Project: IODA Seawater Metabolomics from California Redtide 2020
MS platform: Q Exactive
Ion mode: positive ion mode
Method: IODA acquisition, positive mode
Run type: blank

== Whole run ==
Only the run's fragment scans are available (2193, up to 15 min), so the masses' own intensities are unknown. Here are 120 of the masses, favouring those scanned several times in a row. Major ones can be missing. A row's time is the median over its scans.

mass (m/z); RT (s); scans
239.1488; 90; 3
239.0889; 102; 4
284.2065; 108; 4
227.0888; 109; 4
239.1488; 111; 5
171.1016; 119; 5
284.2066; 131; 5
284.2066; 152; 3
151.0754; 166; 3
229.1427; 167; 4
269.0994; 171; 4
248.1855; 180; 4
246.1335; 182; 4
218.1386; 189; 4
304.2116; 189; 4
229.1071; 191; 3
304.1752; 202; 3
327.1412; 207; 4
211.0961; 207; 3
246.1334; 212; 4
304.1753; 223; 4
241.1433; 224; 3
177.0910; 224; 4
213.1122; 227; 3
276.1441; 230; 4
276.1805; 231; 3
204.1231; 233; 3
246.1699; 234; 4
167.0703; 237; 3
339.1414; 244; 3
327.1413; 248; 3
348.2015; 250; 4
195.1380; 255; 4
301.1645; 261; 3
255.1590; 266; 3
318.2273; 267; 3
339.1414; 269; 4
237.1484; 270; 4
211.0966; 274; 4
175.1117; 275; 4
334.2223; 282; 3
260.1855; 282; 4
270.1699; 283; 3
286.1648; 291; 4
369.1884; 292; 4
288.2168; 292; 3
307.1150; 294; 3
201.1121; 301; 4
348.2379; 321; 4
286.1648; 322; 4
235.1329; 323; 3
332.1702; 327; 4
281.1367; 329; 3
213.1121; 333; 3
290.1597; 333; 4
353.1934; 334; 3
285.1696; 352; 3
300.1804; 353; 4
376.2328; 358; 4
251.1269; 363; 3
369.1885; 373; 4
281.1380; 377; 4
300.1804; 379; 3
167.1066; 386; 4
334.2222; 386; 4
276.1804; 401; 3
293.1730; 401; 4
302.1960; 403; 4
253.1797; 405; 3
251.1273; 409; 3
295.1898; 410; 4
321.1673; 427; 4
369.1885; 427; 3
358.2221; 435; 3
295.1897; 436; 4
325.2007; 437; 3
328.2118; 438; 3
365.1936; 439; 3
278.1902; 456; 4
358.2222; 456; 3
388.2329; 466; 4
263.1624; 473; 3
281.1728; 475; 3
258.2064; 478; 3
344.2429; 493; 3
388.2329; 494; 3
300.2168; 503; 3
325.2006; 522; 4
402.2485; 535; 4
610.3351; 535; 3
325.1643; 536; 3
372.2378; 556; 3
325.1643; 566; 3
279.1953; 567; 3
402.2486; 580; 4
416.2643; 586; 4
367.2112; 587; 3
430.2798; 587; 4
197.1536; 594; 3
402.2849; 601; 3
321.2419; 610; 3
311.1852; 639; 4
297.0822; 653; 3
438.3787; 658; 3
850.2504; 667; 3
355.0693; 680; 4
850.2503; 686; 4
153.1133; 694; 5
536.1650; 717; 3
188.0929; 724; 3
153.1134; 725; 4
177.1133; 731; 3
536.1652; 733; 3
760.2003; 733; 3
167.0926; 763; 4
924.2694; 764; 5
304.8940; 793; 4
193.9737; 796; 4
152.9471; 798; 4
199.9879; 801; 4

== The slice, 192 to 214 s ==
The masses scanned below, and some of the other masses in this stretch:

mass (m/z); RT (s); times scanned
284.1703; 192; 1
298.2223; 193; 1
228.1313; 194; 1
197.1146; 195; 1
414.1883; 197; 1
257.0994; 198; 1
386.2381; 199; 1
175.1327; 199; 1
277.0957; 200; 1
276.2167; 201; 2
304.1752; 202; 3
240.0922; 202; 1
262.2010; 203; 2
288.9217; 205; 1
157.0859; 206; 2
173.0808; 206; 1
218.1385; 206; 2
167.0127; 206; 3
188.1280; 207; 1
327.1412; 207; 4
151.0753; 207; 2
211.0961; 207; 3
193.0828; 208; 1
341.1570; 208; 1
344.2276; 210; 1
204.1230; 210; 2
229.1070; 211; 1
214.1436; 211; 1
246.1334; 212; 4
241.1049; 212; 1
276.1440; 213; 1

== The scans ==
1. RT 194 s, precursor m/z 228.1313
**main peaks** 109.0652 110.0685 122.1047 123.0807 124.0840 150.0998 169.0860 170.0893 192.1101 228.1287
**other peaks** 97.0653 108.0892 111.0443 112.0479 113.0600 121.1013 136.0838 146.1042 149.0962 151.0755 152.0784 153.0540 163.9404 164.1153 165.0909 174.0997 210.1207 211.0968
Precursor loses H2O to 210.1207, 2 H2O to 192.1101, 3 H2O to 174.0997, CH2O2 + H2O to 164.1153.

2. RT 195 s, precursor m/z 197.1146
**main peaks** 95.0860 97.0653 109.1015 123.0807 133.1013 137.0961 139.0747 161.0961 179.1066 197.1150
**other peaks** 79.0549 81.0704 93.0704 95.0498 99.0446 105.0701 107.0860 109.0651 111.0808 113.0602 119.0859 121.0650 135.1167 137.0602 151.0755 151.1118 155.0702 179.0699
Likely formula C9H18O3 ([M+Na]+, ion C9H18NaO3+). This scan alone may not settle the call. (p = 0.84).
Annotated peaks:
- 79.0549 C6H7+
- 81.0704 C6H9+
- 93.0704 C7H9+
- 95.0498 C6H7O+
- 95.0860 C7H11+
- 97.0653 C6H9O+
- 99.0446 C5H7O2+
- 105.0701 C8H9+
- 107.0860 C8H11+
- 109.0651 C7H9O+
- 109.1015 C8H13+
- 111.0808 C7H11O+
- 113.0602 C6H9O2+
- 119.0859 C9H11+
- 197.1150 C9H18NaO3+ (precursor)

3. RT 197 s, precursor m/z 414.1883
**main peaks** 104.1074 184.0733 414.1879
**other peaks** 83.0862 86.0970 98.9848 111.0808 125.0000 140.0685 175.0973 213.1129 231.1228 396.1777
A weak lead: LPC 8:1;O2, C16H32NO9P, [M+H]+. (p = 0.68).
Annotated peaks:
- 86.0970 C5H12N+
- 104.1074 C5H14NO+
- 125.0000 C2H6O4P+
- 184.0733 C5H15NO4P+
- 396.1777 C16H31NO8P+ (H2O lost)
- 414.1879 C16H33NO9P+ (precursor)

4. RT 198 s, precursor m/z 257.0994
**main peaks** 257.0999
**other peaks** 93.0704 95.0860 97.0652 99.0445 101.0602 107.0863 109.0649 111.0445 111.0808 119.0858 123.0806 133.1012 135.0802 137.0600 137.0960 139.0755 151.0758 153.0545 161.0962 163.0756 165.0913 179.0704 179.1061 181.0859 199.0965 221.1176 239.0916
Ion formula probably C10H18NaO6+. (p = 0.52).
Annotated peaks:
- 93.0704 C7H9+
- 95.0860 C7H11+ (C3H7NaO6 lost)
- 97.0652 C6H9O+ (C4H9NaO5 lost)
- 99.0445 C5H7O2+ (C5H11NaO4 lost)
- 101.0602 C5H9O2+ (C5H9NaO4 lost)
- 107.0863 C8H11+
- 109.0649 C7H9O+
- 111.0445 C6H7O2+
- 111.0808 C7H11O+ (C3H7NaO5 lost)
- 119.0858 C9H11+
- 135.0802 C9H11O+
- 137.0600 C8H9O2+
- 139.0755 C8H11O2+
- 151.0758 C9H11O2+
- 153.0545 C8H9O3+
- 163.0756 C10H11O2+
- 165.0913 C10H13O2+
- 179.0704 C10H11O3+
- 181.0859 C10H13O3+
- 199.0965 C10H15O4+
- 257.0999 C10H18NaO6+ (precursor)

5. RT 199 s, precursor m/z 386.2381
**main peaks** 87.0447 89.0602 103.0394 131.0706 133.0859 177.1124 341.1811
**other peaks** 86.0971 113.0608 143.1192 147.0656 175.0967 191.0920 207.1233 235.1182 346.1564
Likely formula C16H32O9 ([M+NH4]+, ion C16H36NO9+). (p = 0.95).
Candidates for C16H32O9 [M+NH4]+, with the chance of each:
- 15% CCOC(=O)COCCOCCOCCOCCOCCOCCO
- 85% none of these
Annotated peaks:
- 87.0447 C4H7O2+
- 89.0602 C4H9O2+
- 103.0394 C4H7O3+
- 113.0608 C6H9O2+
- 131.0706 C6H11O3+
- 133.0859 C6H13O3+
- 147.0656 C6H11O4+
- 175.0967 C8H15O4+
- 177.1124 C8H17O4+
- 191.0920 C8H15O5+
- 207.1233 C9H19O5+ (C7H17NO4 lost)
- 341.1811 C14H29O9+ (C2H7N lost)

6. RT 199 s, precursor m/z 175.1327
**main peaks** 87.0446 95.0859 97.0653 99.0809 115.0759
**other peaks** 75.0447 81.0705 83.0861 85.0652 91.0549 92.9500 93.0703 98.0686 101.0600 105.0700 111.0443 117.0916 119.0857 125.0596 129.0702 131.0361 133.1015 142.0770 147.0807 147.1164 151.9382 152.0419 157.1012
Elutes with scan 2, and the two masses fit one molecule, C9H18O3, as [M+Na]+ there and [M+H]+ here. That would make the ion C9H19O3+.
Annotated peaks:
- 75.0447 C3H7O2+ (C6H12O lost)
- 81.0705 C6H9+
- 83.0861 C6H11+ (C3H8O3 lost)
- 85.0652 C5H9O+ (C4H10O2 lost)
- 87.0446 C4H7O2+ (C5H12O lost)
- 91.0549 C7H7+
- 93.0703 C7H9+
- 95.0859 C7H11+
- 97.0653 C6H9O+
- 99.0809 C6H11O+ (C3H8O2 lost)
- 101.0600 C5H9O2+ (C4H10O lost)
- 105.0700 C8H9+
- 115.0759 C6H11O2+ (C3H8O lost)
- 117.0916 C6H13O2+ (C3H6O lost)

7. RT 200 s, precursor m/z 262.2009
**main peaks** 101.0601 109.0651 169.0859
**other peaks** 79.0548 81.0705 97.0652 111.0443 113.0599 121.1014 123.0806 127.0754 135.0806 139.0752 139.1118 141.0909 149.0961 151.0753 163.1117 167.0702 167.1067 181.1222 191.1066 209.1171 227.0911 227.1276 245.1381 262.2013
Ion formula probably C13H28NO4+. The call may need more than this one scan. Much of the strong signal is not assigned to this ion.

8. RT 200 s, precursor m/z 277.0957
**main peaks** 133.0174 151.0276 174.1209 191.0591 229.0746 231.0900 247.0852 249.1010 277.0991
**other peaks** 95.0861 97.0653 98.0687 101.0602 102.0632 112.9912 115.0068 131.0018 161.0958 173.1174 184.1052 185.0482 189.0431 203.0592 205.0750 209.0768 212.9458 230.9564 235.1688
Probably not a sample metabolite as such: calcium adduct ion, CaC10H21O6+. (p = 0.95)

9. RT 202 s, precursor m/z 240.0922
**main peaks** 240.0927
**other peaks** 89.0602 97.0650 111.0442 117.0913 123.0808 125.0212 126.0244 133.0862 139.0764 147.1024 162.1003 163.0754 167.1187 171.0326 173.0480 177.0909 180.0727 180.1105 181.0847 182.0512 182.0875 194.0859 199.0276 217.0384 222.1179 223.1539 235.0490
By mass alone: 147.1024 C7H15O3+, 89.0602 C4H9O2+. Often a marker: 89.0602 (polyethylene glycol unit); isomers are possible.

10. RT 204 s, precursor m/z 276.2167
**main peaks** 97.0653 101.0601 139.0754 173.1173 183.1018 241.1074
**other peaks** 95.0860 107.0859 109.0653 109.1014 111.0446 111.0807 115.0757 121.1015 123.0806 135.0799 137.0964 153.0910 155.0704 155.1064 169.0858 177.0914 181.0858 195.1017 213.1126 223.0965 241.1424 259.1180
Likely formula C14H26O4 ([M+NH4]+, ion C14H30NO4+). (p = 0.78).
Annotated peaks:
- 95.0860 C7H11+
- 97.0653 C6H9O+
- 101.0601 C5H9O2+ (C9H21NO2 lost)
- 107.0859 C8H11+
- 109.0653 C7H9O+
- 109.1014 C8H13+
- 111.0446 C6H7O2+
- 111.0807 C7H11O+
- 115.0757 C6H11O2+ (C8H19NO2 lost)
- 135.0799 C9H11O+
- 139.0754 C8H11O2+
- 173.1173 C9H17O3+ (C5H13NO lost)

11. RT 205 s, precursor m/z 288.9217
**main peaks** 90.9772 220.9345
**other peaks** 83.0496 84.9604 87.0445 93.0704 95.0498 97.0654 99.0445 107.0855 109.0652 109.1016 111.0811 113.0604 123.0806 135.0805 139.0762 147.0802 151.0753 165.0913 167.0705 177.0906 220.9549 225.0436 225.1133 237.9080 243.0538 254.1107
Likely inorganic or metal-containing ion. (p = 0.80)

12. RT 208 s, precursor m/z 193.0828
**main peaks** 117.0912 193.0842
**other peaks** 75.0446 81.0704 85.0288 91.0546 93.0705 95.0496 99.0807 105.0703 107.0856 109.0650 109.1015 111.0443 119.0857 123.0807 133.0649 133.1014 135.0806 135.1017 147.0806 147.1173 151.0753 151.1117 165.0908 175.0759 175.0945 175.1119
Ion formula probably C9H14NaO3+. The call may need more than this one scan. (p = 0.68).
Annotated peaks:
- 81.0704 C6H9+ (C3H5NaO3 lost)
- 93.0705 C7H9+ (C2H5NaO3 lost)
- 95.0496 C6H7O+ (C3H7NaO2 lost)
- 99.0807 C6H11O+ (C3H3NaO2 lost)
- 105.0703 C8H9+
- 107.0856 C8H11+ (CH3NaO3 lost)
- 109.0650 C7H9O+ (C2H5NaO2 lost)
- 109.1015 C8H13+ (CHNaO3 lost)
- 117.0912 C6H13O2+ (C3HNaO lost)
- 119.0857 C9H11+
- 133.0649 C9H9O+
- 135.0806 C9H11O+
- 151.0753 C9H11O2+
- 193.0842 C9H14NaO3+ (precursor)

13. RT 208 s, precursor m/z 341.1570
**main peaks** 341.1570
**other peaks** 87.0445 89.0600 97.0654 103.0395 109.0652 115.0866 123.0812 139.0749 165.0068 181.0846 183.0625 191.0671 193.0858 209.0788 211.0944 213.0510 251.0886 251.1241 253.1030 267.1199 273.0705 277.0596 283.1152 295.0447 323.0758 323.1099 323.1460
Ion formula probably C15H26NaO7+. (p = 0.57).
Annotated peaks:
- 87.0445 C4H7O2+
- 89.0600 C4H9O2+
- 97.0654 C6H9O+
- 103.0395 C4H7O3+
- 109.0652 C7H9O+
- 139.0749 C8H11O2+
- 181.0846 C8H14NaO3+ (C7H12O4 lost)
- 183.0625 C7H12NaO4+ (C8H14O3 lost)
- 209.0788 C9H14NaO4+ (C6H12O3 lost)
- 211.0944 C9H16NaO4+ (C6H10O3 lost)
- 251.0886 C11H16NaO5+ (C4H10O2 lost)
- 267.1199 C12H20NaO5+ (C3H6O2 lost)
- 283.1152 C12H20NaO6+ (C3H6O lost)
- 323.1460 C15H24NaO6+ (H2O lost)
- 341.1570 C15H26NaO7+ (precursor)

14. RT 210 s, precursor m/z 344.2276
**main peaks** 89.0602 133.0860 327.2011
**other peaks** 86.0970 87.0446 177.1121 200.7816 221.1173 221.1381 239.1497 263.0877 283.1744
C14H30O8, seen as [M+NH4]+; assigned to heptaethylene glycol, OCCOCCOCCOCCOCCOCCOCCO. (p = 0.96).
Candidates for C14H30O8 [M+NH4]+, with the chance of each:
- 96% heptaethylene glycol, OCCOCCOCCOCCOCCOCCOCCO
- 4% none of these
Annotated peaks:
- 87.0446 C4H7O2+
- 89.0602 C4H9O2+
- 133.0860 C6H13O3+
- 177.1121 C8H17O4+
- 239.1497 C10H23O6+ (C4H11NO2 lost)
- 283.1744 C12H27O7+ (C2H7NO lost)
- 327.2011 C14H31O8+ (NH3 lost)

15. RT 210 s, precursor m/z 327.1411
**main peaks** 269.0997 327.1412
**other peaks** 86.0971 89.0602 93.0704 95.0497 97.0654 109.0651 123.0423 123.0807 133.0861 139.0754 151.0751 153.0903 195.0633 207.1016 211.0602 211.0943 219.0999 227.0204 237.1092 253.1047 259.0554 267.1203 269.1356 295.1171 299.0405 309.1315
Likely formula C14H24O7 ([M+Na]+, ion C14H24NaO7+). (p = 0.90).
Annotated peaks:
- 89.0602 C4H9O2+
- 93.0704 C7H9+
- 95.0497 C6H7O+
- 97.0654 C6H9O+
- 109.0651 C7H9O+
- 123.0423 C5H8NaO2+
- 133.0861 C6H13O3+ (C8H11NaO4 lost)
- 139.0754 C8H11O2+ (C6H13NaO5 lost)
- 151.0751 C9H11O2+
- 195.0633 C8H12NaO4+ (C6H12O3 lost)
- 207.1016 C12H15O3+
- 211.0943 C9H16NaO4+ (C5H8O3 lost)
- 219.0999 C11H16NaO3+ (C3H8O4 lost)
- 237.1092 C11H18NaO4+ (C3H6O3 lost)
- 253.1047 C11H18NaO5+ (C3H6O2 lost)
- 267.1203 C12H20NaO5+ (C2H4O2 lost)
- 269.0997 C11H18NaO6+ (C3H6O lost)
- 269.1356 C12H22NaO5+ (C2H2O2 lost)
- 295.1171 C13H20NaO6+ (CH4O lost)
- 309.1315 C14H22NaO6+ (H2O lost)
- 327.1412 C14H24NaO7+ (precursor)

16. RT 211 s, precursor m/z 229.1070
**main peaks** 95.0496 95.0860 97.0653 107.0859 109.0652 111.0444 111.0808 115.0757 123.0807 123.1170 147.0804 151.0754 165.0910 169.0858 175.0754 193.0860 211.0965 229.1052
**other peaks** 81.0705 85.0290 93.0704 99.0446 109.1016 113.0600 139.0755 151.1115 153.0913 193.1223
The ion is C11H17O5+. (p = 1.00).
Annotated peaks:
- 81.0705 C6H9+ (C5H8O5 lost)
- 85.0290 C4H5O2+ (C7H12O3 lost)
- 93.0704 C7H9+ (C4H8O5 lost)
- 95.0496 C6H7O+ (C5H10O4 lost)
- 95.0860 C7H11+ (C4H6O5 lost)
- 97.0653 C6H9O+ (C5H8O4 lost)
- 99.0446 C5H7O2+ (C6H10O3 lost)
- 107.0859 C8H11+ (C3H6O5 lost)
- 109.0652 C7H9O+ (C4H8O4 lost)
- 109.1016 C8H13+ (C3H4O5 lost)
- 111.0444 C6H7O2+ (C5H10O3 lost)
- 111.0808 C7H11O+ (C4H6O4 lost)
- 113.0600 C6H9O2+ (C5H8O3 lost)
- 115.0757 C6H11O2+ (C5H6O3 lost)
- 123.1170 C9H15+ (C2H2O5 lost)
- 139.0755 C8H11O2+ (C3H6O3 lost)
- 147.0804 C10H11O+
- 151.0754 C9H11O2+ (C2H6O3 lost)
- 151.1115 C10H15O+ (CH2O4 lost)
- 153.0913 C9H13O2+ (C2H4O3 lost)
- 165.0910 C10H13O2+ (CH2O2 + H2O lost)
- 169.0858 C9H13O3+ (C2H4O2 lost)
- 175.0754 C11H11O2+ (3 H2O lost)
- 193.0860 C11H13O3+ (2 H2O lost)
- 211.0965 C11H15O4+ (H2O lost)
- 229.1052 C11H17O5+ (precursor)

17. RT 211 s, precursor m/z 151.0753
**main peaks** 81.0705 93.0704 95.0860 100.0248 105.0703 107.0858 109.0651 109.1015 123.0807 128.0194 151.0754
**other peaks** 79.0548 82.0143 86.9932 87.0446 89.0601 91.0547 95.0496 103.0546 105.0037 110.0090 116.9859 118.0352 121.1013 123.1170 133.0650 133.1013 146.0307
The ion is C9H11O2+. (p = 1.00).
Annotated peaks:
- 79.0548 C6H7+ (C3H4O2 lost)
- 81.0705 C6H9+ (C3H2O2 lost)
- 91.0547 C7H7+ (C2H4O2 lost)
- 93.0704 C7H9+ (C2H2O2 lost)
- 95.0496 C6H7O+ (C3H4O lost)
- 95.0860 C7H11+ (C2O2 lost)
- 105.0703 C8H9+ (CH2O2 lost)
- 107.0858 C8H11+ (CO2 lost)
- 109.0651 C7H9O+ (C2H2O lost)
- 133.0650 C9H9O+ (H2O lost)
- 151.0754 C9H11O2+ (precursor)

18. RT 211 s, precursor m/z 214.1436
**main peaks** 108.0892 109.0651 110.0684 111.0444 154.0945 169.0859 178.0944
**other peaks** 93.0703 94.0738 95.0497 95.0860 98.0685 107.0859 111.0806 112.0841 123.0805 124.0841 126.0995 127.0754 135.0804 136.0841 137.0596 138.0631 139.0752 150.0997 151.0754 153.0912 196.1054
Likely formula C11H16O3 ([M+NH4]+, ion C11H20NO3+). (p = 0.84).
Annotated peaks:
- 93.0703 C7H9+ (C4H11NO3 lost)
- 95.0497 C6H7O+ (C5H13NO2 lost)
- 95.0860 C7H11+ (C4H9NO3 lost)
- 107.0859 C8H11+ (C3H9NO3 lost)
- 109.0651 C7H9O+ (C4H11NO2 lost)
- 111.0444 C6H7O2+ (C5H13NO lost)
- 111.0806 C7H11O+ (C4H9NO2 lost)
- 127.0754 C7H11O2+ (C4H9NO lost)
- 135.0804 C9H11O+
- 137.0596 C8H9O2+
- 139.0752 C8H11O2+ (C3H9NO lost)
- 151.0754 C9H11O2+
- 153.0912 C9H13O2+ (C2H7NO lost)
- 169.0859 C9H13O3+ (C2H7N lost)

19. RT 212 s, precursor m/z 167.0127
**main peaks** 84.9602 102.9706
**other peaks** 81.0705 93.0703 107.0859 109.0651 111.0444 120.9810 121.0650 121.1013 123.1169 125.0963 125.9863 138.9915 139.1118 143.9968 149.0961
Likely inorganic or metal-containing ion. (p = 0.80)

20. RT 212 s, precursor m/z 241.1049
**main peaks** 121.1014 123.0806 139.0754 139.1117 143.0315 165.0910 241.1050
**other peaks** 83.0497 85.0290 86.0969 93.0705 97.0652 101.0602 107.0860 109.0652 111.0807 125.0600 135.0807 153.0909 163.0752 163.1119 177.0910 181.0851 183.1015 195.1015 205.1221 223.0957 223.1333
Ion formula probably C10H18NaO5+. The call may need more than this one scan. (p = 0.52).
Annotated peaks:
- 83.0497 C5H7O+ (C5H11NaO4 lost)
- 85.0290 C4H5O2+ (C6H13NaO3 lost)
- 93.0705 C7H9+
- 97.0652 C6H9O+ (C4H9NaO4 lost)
- 101.0602 C5H9O2+ (C5H9NaO3 lost)
- 107.0860 C8H11+
- 109.0652 C7H9O+
- 111.0807 C7H11O+ (C3H7NaO4 lost)
- 125.0600 C7H9O2+
- 135.0807 C9H11O+
- 139.0754 C8H11O2+
- 139.1117 C9H15O+ (CH3NaO4 lost)
- 143.0315 C4H8NaO4+ (C6H10O lost)
- 153.0909 C9H13O2+
- 163.0752 C10H11O2+
- 165.0910 C10H13O2+
- 181.0851 C8H14NaO3+ (C2H4O2 lost)
- 183.1015 C10H15O3+
- 223.0957 C10H16NaO4+ (H2O lost)
- 241.1050 C10H18NaO5+ (precursor)

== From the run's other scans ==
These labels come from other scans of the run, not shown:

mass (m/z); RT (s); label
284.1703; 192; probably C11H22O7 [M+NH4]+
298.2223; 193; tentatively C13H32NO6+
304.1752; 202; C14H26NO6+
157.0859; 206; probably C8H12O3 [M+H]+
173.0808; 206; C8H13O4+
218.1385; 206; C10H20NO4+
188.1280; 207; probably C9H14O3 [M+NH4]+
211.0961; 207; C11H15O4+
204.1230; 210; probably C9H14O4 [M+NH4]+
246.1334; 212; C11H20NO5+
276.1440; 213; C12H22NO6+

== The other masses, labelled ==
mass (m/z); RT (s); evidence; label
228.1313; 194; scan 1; unknown
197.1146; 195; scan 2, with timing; probably [M+Na]+ of the molecule that gives 175.1327 (C9H18O3)
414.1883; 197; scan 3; tentatively LPC 8:1;O2, C16H32NO9P [M+H]+
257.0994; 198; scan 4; tentatively C10H18NaO6+
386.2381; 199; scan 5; probably C16H32O9 [M+NH4]+
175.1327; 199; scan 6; probably C9H18O3 [M+H]+
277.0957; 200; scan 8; probably a calcium adduct ion
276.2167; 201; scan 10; probably C14H26O4 [M+NH4]+
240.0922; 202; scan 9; unknown
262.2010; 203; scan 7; tentatively C13H28NO4+ (the spectrum may be mixed)
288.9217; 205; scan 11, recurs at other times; probably an inorganic or metal-containing ion (perhaps background, or a peak's tail)
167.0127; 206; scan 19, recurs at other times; probably an inorganic or metal-containing ion (perhaps background, or a peak's tail)
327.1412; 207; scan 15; probably C14H24O7 [M+Na]+
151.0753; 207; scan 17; C9H11O2+
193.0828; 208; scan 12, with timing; probably [M+Na]+ of the molecule that gives 188.1280 (C9H14O3)
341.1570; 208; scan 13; tentatively C15H26NaO7+
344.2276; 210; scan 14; heptaethylene glycol, C14H30O8 [M+NH4]+, usually a lab contaminant
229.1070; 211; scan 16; C11H17O5+
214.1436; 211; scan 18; probably C11H16O3 [M+NH4]+
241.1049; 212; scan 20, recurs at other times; tentatively C10H18NaO5+ (perhaps background, or a peak's tail)

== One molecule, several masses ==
- At 199 s, 2 masses probably come from one molecule, C9H18O3: 175.1327 [M+H]+ and 197.1146 [M+Na]+.
- At 207 s, 2 masses probably come from one molecule, C9H14O3: 188.1280 [M+NH4]+ and 193.0828 [M+Na]+.